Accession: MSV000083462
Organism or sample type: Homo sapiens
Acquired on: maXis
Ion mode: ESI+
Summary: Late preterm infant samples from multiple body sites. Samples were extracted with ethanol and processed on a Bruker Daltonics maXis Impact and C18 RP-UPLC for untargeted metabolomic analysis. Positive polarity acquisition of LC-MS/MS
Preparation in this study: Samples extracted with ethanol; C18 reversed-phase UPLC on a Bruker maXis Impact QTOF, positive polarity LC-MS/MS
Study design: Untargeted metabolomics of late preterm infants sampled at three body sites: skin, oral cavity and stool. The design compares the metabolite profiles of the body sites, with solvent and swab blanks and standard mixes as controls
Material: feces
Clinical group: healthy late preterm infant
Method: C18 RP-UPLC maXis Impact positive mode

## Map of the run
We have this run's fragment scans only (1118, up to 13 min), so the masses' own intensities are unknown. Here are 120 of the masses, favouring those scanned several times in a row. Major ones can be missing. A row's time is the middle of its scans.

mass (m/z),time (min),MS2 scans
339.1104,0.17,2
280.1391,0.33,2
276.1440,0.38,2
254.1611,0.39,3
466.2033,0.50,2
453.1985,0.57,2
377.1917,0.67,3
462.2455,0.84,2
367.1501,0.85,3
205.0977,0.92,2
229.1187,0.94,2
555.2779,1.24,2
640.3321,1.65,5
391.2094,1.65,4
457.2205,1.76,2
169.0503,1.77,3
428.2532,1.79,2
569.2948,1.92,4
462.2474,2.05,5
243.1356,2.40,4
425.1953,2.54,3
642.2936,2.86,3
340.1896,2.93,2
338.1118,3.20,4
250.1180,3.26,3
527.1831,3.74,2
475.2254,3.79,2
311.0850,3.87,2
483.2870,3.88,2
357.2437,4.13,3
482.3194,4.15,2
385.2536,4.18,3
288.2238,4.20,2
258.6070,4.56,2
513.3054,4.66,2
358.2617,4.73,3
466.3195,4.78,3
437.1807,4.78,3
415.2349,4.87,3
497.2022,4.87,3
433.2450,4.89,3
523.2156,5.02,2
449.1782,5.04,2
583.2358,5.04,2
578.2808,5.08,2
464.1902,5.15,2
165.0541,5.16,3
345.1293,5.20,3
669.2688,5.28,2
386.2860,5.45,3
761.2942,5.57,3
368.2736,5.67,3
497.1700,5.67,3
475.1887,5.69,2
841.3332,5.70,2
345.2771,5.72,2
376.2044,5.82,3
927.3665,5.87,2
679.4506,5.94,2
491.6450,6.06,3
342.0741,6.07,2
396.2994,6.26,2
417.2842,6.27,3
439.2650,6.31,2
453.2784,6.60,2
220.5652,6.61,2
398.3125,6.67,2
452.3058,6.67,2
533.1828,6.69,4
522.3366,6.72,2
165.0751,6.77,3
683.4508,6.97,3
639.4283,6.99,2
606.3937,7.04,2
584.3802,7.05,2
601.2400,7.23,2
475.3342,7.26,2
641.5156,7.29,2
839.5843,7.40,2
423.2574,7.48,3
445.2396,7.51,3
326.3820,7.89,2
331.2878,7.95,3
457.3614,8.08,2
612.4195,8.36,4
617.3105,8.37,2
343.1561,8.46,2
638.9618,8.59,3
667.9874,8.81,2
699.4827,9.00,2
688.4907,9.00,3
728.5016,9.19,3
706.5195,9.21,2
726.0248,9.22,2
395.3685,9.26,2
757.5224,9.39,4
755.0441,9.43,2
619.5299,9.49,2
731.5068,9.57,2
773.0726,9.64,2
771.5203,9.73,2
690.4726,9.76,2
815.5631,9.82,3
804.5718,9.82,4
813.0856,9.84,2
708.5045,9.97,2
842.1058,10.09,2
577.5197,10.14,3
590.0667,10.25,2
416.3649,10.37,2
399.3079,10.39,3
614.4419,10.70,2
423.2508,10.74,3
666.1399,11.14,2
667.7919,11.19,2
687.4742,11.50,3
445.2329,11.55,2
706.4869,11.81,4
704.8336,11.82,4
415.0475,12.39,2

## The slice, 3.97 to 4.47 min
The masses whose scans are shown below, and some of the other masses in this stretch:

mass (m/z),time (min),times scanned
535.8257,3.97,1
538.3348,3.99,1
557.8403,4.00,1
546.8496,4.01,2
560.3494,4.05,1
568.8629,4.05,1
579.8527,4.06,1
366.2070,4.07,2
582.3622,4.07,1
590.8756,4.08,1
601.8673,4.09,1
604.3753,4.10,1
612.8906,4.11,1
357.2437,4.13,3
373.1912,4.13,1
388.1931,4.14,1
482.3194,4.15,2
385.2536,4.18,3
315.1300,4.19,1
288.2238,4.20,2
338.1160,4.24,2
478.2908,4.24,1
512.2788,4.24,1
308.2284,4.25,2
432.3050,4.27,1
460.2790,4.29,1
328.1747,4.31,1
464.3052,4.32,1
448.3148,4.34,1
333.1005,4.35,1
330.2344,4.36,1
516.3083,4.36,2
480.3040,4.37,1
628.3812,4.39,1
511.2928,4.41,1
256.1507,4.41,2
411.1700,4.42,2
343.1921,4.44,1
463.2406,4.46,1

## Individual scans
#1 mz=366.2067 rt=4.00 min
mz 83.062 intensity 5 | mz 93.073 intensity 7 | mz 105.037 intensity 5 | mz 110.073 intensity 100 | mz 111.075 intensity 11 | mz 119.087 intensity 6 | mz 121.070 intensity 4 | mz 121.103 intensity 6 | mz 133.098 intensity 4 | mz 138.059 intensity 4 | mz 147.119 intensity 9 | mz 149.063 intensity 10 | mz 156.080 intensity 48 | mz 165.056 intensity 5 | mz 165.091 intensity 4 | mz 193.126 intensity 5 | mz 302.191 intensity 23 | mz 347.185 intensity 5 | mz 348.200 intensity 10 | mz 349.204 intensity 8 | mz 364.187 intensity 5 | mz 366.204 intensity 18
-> C18H28N3O5+; most likely C18H27N3O5 as [M+H]+. No structure assigned. Likely class: Carboxylic acids and derivatives. A better scan would help confirm this.
Annotated peaks: 83.062 C4H7N2+; 119.087 C9H11+; 121.103 C9H13+; 133.098 C5H13N2O2+; 147.119 C11H15+; 156.080 C11H10N+; 165.056 C9H9O3+; 366.204 C18H28N3O5+ precursor

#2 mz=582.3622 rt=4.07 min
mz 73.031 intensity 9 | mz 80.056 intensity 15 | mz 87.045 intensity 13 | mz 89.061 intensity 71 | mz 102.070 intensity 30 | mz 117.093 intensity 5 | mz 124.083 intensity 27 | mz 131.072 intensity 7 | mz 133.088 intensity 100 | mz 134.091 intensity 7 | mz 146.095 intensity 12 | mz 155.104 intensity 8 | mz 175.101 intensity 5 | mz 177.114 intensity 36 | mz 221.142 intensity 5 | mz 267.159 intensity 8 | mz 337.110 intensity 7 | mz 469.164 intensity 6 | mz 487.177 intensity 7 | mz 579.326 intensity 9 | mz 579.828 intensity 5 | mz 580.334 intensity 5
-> Low-mass fragments fit 89.061 C4H9O2+, 87.045 C4H7O2+.

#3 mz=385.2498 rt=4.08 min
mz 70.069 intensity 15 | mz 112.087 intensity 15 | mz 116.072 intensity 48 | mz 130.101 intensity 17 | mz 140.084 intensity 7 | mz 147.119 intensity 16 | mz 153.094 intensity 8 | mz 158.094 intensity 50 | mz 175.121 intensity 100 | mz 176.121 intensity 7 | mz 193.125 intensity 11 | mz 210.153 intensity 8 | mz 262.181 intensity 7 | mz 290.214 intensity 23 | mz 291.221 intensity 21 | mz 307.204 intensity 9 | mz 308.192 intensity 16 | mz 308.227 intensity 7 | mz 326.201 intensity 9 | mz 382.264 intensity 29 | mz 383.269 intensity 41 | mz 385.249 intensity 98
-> C18H33N4O5+; most likely C18H32N4O5 as [M+H]+. No structure assigned.
Annotated peaks: 112.087 C5H10N3+; 116.072 C5H10NO2+; 147.119 C11H15+; 193.125 C12H17O2+; 262.181 C16H24NO2+; 307.204 C17H27N2O3+ loss of CH6N2O2; 385.249 C18H33N4O5+ precursor

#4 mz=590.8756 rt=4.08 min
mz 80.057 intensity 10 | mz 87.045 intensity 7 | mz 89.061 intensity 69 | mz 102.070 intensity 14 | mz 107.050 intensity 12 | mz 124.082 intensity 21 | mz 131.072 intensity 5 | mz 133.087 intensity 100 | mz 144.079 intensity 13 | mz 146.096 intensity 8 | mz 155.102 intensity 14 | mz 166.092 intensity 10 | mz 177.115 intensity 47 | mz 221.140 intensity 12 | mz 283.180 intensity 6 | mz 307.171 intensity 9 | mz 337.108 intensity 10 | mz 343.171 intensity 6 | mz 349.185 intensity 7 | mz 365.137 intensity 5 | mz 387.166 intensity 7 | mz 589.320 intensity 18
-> Low-mass fragments fit 89.061 C4H9O2+, 87.045 C4H7O2+.

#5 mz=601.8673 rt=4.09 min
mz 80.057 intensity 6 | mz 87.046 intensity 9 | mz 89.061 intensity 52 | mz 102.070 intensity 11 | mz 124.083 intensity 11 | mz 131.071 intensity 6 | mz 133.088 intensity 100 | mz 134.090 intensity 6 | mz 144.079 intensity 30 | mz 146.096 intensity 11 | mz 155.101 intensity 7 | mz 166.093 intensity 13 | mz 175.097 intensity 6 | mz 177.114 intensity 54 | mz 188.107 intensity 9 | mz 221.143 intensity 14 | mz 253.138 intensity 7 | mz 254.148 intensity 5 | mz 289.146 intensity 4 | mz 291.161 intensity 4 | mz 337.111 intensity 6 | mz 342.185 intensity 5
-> Low-mass fragments fit 89.061 C4H9O2+, 87.046 C4H7O2+.

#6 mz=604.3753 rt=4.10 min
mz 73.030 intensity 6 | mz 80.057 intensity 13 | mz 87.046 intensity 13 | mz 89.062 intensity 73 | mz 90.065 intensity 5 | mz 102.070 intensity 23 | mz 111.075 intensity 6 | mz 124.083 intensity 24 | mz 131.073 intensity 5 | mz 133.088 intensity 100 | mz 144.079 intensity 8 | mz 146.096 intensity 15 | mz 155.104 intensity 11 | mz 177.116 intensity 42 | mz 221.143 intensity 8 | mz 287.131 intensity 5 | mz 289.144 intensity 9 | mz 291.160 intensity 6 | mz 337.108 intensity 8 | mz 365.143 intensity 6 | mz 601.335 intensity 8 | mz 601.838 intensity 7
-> Low-mass fragments fit 89.062 C4H9O2+, 87.046 C4H7O2+, 73.030 C3H5O2+.

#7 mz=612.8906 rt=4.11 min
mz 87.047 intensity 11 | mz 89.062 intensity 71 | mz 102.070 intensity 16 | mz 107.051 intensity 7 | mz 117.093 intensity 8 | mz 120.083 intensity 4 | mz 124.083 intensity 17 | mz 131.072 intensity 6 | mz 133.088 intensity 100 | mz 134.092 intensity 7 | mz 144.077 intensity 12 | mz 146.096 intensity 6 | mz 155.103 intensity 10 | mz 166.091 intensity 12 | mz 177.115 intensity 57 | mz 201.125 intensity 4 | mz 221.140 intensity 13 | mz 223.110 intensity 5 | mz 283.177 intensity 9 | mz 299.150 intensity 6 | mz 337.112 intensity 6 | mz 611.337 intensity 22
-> Low-mass fragments fit 117.093 C6H13O2+, 89.062 C4H9O2+.

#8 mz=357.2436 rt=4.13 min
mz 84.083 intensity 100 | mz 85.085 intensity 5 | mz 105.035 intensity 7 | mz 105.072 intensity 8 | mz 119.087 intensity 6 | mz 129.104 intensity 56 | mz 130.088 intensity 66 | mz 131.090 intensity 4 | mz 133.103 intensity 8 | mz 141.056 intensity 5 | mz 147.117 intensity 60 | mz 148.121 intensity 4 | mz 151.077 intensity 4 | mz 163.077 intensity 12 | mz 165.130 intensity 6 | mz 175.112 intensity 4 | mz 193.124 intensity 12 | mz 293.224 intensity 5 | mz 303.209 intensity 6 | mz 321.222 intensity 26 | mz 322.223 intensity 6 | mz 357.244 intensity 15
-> C18H33N2O5+; most likely C18H32N2O5 as [M+H]+. No structure assigned. Likely class: Carboxylic acids and derivatives.
Annotated peaks: 84.083 C5H10N+; 105.035 C7H5O+; 105.072 C8H9+; 119.087 C9H11+; 129.104 C6H13N2O+; 130.088 C6H12NO2+; 133.103 C10H13+; 141.056 C7H9O3+; 147.117 C11H15+; 151.077 C9H11O2+; 163.077 C10H11O2+; 175.112 C12H15O+; 193.124 C12H17O2+; 293.224 C17H29N2O2+ loss of CH2O2 + H2O; 303.209 C18H27N2O2+ loss of 3 H2O; 321.222 C18H29N2O3+ loss of 2 H2O

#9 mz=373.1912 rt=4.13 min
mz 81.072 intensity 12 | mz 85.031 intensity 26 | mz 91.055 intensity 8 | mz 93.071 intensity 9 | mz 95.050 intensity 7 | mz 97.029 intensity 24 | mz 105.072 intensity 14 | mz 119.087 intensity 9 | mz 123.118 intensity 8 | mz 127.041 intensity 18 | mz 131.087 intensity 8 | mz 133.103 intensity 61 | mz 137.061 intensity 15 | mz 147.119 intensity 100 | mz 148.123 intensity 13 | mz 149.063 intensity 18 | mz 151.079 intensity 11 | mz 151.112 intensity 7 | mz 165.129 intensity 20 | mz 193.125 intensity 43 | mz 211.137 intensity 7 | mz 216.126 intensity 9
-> Mass differences fit C6H12O6 to 193.125. Low-mass fragments fit 123.118 C9H15+, 93.071 C7H9+, 81.072 C6H9+.

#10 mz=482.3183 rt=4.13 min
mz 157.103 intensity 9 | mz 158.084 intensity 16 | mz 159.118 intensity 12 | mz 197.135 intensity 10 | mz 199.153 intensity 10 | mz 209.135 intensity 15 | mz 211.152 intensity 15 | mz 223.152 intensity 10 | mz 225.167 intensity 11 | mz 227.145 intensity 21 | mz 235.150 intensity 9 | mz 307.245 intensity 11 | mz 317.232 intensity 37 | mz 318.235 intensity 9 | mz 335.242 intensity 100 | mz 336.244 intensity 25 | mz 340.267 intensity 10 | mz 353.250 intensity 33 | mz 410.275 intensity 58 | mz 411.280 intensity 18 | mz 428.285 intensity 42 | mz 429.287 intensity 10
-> C26H44NO7+; most likely C26H43NO7 as [M+H]+. No structure assigned. Likely class: Steroids and steroid derivatives.
Annotated peaks: 157.103 C12H13+; 159.118 C12H15+; 197.135 C15H17+; 209.135 C16H17+; 225.167 C17H21+; 227.145 C16H19O+; 235.150 C18H19+; 307.245 C23H31+; 317.232 C17H33O5+; 340.267 C23H34NO+; 353.250 C24H33O2+; 410.275 C26H36NO3+; 428.285 C26H38NO4+ loss of 3 H2O
Chance of each structure for C26H43NO7 [M+H]+: CC(CCC(=O)NCC(=O)O)C1CCC2C3C(O)CC4C(O)C(O)CCC4(C)C3CC(O)C12C 0.06; CC(CCC(=O)NCC(=O)O)C1CCC2C3C(O)C(O)C4CC(O)CCC4(C)C3CC(O)C12C (in silico) 0.05; CC(CCC(=O)NCC(=O)O)C1CCC2C3C(O)CC4CC(O)CC(O)C4(C)C3CC(O)C12C (in silico) 0.03; none of these 0.86

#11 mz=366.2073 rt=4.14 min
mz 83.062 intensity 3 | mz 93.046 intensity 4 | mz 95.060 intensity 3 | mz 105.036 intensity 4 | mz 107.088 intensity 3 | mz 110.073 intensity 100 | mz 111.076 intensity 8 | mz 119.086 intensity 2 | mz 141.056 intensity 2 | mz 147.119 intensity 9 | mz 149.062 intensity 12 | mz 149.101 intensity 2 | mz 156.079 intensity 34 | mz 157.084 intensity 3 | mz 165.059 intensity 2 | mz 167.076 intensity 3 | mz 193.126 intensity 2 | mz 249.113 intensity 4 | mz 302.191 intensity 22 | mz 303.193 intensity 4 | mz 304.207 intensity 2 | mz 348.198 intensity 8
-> Best ion formula, uncertain: C18H28N3O5+. A better scan would help confirm this.
Annotated peaks: 147.119 C11H15+; 249.113 C14H17O4+; 302.191 C17H24N3O2+ loss of CH2O2 + H2O

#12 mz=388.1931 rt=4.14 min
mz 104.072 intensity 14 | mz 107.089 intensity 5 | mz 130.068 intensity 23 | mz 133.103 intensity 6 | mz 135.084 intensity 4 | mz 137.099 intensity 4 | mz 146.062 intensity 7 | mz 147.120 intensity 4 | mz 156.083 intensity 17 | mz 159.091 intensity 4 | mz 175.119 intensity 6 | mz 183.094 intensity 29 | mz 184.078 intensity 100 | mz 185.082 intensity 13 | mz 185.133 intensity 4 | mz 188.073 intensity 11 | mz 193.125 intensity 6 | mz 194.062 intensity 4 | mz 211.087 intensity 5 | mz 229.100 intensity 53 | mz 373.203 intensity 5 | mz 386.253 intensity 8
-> C20H26N3O5+; most likely C20H25N3O5 as [M+H]+. No structure assigned.
Annotated peaks: 104.072 C4H10NO2+; 133.103 C10H13+; 146.062 C9H8NO+; 156.083 C11H10N+; 159.091 C10H11N2+; 183.094 C12H11N2+; 184.078 C12H10NO+; 185.133 C14H17+; 188.073 C11H10NO2+; 211.087 C13H11N2O+
Chance of each structure for C20H25N3O5 [M+H]+: CC(C)CC(NC(=O)C1(C)NC(C(=O)O)Cc2c1[nH]c1ccccc21)C(=O)O (in silico) 0.08; CCC(C)C(NC(=O)C1(C)NC(C(=O)O)Cc2c1[nH]c1ccccc21)C(=O)O (in silico) 0.03; none of these 0.89

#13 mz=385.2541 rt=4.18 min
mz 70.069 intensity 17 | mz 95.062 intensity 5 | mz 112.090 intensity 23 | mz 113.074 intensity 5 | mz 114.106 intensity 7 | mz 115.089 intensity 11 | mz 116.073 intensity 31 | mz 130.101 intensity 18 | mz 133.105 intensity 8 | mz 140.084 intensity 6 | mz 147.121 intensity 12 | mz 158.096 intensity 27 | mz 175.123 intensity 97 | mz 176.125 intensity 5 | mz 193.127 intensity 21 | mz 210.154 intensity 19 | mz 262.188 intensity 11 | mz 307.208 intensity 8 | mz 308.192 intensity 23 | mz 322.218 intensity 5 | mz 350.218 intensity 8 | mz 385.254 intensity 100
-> C17H33N6O4+; most likely C17H32N6O4 as [M+H]+. No structure assigned.
Annotated peaks: 95.062 C5H7N2+; 115.089 C5H11N2O+; 158.096 C11H12N+; 175.123 C11H15N2+; 262.188 C10H24N5O3+; 307.208 C11H27N6O4+ loss of C6H6; 350.218 C17H28N5O3+ loss of H2O + NH3; 385.254 C17H33N6O4+ precursor

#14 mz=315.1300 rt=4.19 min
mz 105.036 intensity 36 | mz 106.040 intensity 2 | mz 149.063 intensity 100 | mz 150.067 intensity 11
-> Formula candidates: C15H23O5S+ 0.08.

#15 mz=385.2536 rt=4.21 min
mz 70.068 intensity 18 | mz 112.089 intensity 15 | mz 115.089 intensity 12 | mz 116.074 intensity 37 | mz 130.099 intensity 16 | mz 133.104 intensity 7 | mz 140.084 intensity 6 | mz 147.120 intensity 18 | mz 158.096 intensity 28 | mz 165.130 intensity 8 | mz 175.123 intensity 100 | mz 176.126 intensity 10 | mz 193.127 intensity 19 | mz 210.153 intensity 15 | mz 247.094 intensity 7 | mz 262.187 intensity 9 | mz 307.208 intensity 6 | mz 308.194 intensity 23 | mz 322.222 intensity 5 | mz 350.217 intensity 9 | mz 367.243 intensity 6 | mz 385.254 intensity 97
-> C17H33N6O4+; most likely C17H32N6O4 as [M+H]+. No structure assigned.
Annotated peaks: 133.104 C10H13+; 158.096 C11H12N+; 175.123 C11H15N2+; 262.187 C10H24N5O3+; 307.208 C11H27N6O4+ loss of C6H6; 322.222 C16H28N5O2+ loss of CH5NO2; 350.217 C17H28N5O3+ loss of H2O + NH3; 367.243 C17H31N6O3+ loss of H2O; 385.254 C17H33N6O4+ precursor

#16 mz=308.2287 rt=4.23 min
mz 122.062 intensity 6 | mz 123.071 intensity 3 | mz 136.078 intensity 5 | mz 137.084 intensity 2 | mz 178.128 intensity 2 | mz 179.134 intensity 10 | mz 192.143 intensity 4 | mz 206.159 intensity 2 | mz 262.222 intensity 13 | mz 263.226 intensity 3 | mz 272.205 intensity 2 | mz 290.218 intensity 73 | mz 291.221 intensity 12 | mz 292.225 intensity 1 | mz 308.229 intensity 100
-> Mass differences fit H2O to 290.218, CH2O2 to 262.222.

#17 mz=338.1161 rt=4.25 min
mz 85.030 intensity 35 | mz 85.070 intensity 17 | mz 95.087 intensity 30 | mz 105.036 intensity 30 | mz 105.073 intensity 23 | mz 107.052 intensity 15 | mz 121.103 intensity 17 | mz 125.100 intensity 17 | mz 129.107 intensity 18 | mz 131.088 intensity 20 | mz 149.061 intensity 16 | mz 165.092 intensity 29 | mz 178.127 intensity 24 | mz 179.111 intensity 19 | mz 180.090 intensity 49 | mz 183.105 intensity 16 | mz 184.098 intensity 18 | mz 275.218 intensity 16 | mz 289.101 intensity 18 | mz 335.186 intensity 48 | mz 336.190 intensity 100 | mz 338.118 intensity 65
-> Low-mass fragments fit 121.103 C9H13+, 95.087 C7H11+, 85.030 C4H5O2+.

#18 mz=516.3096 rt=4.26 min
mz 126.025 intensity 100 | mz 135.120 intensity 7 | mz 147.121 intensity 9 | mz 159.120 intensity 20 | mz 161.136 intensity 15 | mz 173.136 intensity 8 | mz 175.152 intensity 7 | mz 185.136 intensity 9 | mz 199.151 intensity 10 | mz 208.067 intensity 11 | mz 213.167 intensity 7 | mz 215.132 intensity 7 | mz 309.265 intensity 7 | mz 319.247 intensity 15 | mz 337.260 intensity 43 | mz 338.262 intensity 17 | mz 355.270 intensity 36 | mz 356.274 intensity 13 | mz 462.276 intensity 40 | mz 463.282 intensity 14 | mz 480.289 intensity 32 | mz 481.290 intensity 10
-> Best ion formula, uncertain: C26H47NO7P+. A better scan would help confirm this.
Annotated peaks: 462.276 C26H41NO4P+ loss of 3 H2O; 480.289 C26H43NO5P+ loss of 2 H2O
Chance of each structure for C26H46NO7P [M+H]+: N-(2-phosphonoethyl)cholamide, CC(CCC(=O)NCCP(=O)(O)O)C1CCC2C3C(O)CC4CC(O)CCC4(C)C3CC(O)C12C 0.27; CCP(=O)(O)ONC(=O)CCC(C)C1CCC2C3C(O)CC4CC(O)CCC4(C)C3CC(O)C12C 0.09; none of these 0.64

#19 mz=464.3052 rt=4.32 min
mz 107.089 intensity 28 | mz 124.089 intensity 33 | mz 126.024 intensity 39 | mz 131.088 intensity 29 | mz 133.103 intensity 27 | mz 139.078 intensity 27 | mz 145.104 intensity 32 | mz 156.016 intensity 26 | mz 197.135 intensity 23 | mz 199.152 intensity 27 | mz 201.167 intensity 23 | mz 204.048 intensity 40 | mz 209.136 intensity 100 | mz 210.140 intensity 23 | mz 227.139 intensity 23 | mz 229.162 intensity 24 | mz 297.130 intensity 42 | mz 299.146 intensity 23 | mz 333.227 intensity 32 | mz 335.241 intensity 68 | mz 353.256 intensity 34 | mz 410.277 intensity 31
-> Ion formula C26H42NO6+; adduct and structure open. A better scan would help confirm this. Much of the strong signal is not assigned to this ion.

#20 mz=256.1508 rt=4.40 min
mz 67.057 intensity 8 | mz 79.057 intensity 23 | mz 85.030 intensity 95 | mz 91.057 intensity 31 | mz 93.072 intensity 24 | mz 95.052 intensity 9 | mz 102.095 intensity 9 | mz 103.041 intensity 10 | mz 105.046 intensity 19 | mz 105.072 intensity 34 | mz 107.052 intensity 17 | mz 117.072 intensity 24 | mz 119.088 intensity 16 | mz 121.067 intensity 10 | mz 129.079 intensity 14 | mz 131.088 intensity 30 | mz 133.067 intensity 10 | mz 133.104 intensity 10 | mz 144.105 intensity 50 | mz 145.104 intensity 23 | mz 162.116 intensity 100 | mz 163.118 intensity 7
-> No confident match or formula.

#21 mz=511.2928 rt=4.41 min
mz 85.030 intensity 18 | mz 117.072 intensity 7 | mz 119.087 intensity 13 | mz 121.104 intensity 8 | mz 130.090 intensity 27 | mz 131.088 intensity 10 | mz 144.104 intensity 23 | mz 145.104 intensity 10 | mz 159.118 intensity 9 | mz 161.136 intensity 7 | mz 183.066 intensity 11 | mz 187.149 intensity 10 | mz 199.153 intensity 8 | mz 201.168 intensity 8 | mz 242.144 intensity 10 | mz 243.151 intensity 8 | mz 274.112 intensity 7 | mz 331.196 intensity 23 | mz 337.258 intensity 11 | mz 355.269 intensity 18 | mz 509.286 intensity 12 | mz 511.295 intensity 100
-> Best ion formula, uncertain: C27H43O9+. A better scan would help confirm this.

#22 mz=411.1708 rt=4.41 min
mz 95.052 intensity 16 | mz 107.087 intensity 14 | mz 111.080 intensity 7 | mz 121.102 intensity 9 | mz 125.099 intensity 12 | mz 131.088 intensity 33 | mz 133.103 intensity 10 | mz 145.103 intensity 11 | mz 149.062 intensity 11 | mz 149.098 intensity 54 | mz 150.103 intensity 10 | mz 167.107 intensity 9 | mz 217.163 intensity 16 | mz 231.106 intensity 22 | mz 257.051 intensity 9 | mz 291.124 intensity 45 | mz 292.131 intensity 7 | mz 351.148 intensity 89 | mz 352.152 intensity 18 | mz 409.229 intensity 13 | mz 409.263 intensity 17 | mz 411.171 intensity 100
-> Mass differences fit C2H4O2 to 351.148, C6H12O6 to 231.106. Low-mass fragments fit 107.087 C8H11+.

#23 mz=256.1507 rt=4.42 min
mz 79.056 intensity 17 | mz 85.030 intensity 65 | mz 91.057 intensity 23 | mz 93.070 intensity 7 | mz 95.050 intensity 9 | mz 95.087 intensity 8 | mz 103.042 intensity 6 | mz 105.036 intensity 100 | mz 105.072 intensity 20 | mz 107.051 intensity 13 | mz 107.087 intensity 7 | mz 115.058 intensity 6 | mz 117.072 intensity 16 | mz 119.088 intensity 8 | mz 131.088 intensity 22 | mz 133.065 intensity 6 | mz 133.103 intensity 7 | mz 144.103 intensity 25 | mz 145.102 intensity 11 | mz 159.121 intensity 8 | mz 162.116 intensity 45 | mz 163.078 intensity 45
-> Low-mass fragments fit 107.087 C8H11+, 95.087 C7H11+.

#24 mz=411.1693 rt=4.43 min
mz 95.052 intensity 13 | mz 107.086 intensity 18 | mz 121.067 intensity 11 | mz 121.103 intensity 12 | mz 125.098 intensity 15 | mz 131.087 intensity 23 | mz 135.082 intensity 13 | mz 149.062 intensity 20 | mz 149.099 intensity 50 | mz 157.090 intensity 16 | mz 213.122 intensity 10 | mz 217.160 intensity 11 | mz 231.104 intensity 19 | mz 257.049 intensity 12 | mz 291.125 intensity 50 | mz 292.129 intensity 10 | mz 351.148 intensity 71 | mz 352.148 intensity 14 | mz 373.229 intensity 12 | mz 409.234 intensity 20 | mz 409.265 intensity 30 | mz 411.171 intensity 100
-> Mass differences fit C2H4O2 to 351.148, C6H12O6 to 231.104. Low-mass fragments fit 121.103 C9H13+.

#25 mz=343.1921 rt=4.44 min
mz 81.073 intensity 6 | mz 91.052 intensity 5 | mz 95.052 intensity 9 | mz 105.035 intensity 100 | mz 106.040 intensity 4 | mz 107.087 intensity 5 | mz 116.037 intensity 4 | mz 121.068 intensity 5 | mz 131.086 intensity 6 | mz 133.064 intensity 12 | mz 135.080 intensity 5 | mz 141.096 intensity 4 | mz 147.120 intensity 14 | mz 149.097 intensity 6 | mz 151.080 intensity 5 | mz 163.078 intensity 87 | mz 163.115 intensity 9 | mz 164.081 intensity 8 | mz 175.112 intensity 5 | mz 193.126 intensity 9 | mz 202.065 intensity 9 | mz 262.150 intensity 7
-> Best ion formula, uncertain: C14H32O7P+. This spectrum alone may not be enough to confirm it.
Annotated peaks: 105.035 C7H5O+; 107.087 C8H11+; 131.086 C10H11+; 133.064 C9H9O+; 135.080 C9H11O+; 149.097 C10H13O+; 175.112 C12H15O+
Chance of each structure for C14H31O7P [M+H]+: bis(2-butoxyethyl) 2-hydroxyethyl phosphate, CCCCOCCOP(=O)(OCCO)OCCOCCCC 0.10; none of these 0.90

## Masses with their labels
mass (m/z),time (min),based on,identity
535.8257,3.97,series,"likely a PEG-type polymer or detergent, one of a series with steps of C2H4O"
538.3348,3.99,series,"likely a PEG-type polymer or detergent, one of a series with steps of C2H4O"
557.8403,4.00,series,"likely a PEG-type polymer or detergent, one of a series with steps of C2H4O"
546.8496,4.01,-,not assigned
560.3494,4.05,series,"likely a PEG-type polymer or detergent, one of a series with steps of C2H4O"
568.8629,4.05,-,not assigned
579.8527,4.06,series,"likely a PEG-type polymer or detergent, one of a series with steps of C2H4O"
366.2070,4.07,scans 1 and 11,probably C18H27N3O5 [M+H]+
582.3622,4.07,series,"likely a PEG-type polymer or detergent, one of a series with steps of C2H4O"
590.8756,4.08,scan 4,not assigned
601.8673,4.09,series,"likely a PEG-type polymer or detergent, one of a series with steps of C2H4O"
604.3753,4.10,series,"likely a PEG-type polymer or detergent, one of a series with steps of C2H4O"
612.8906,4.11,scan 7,not assigned
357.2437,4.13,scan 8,probably C18H32N2O5 [M+H]+
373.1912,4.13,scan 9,not assigned
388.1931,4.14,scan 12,probably C20H25N3O5 [M+H]+
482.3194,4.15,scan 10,probably C26H43NO7 [M+H]+
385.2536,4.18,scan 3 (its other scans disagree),probably C18H32N4O5 [M+H]+
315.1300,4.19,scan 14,not assigned
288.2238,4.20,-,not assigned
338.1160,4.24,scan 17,not assigned
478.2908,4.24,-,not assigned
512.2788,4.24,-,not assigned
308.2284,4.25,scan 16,not assigned
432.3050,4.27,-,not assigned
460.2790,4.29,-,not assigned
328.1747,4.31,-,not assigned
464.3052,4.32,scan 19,probably C26H42NO6+ (the spectrum may be mixed)
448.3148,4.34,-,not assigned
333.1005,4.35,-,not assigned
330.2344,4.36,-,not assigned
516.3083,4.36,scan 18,tentatively C26H47NO7P+
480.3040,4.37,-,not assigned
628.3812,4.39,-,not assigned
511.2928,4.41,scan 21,tentatively C27H43O9+
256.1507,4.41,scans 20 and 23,not assigned
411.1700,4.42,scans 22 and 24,not assigned
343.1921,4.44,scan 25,tentatively C14H32O7P+
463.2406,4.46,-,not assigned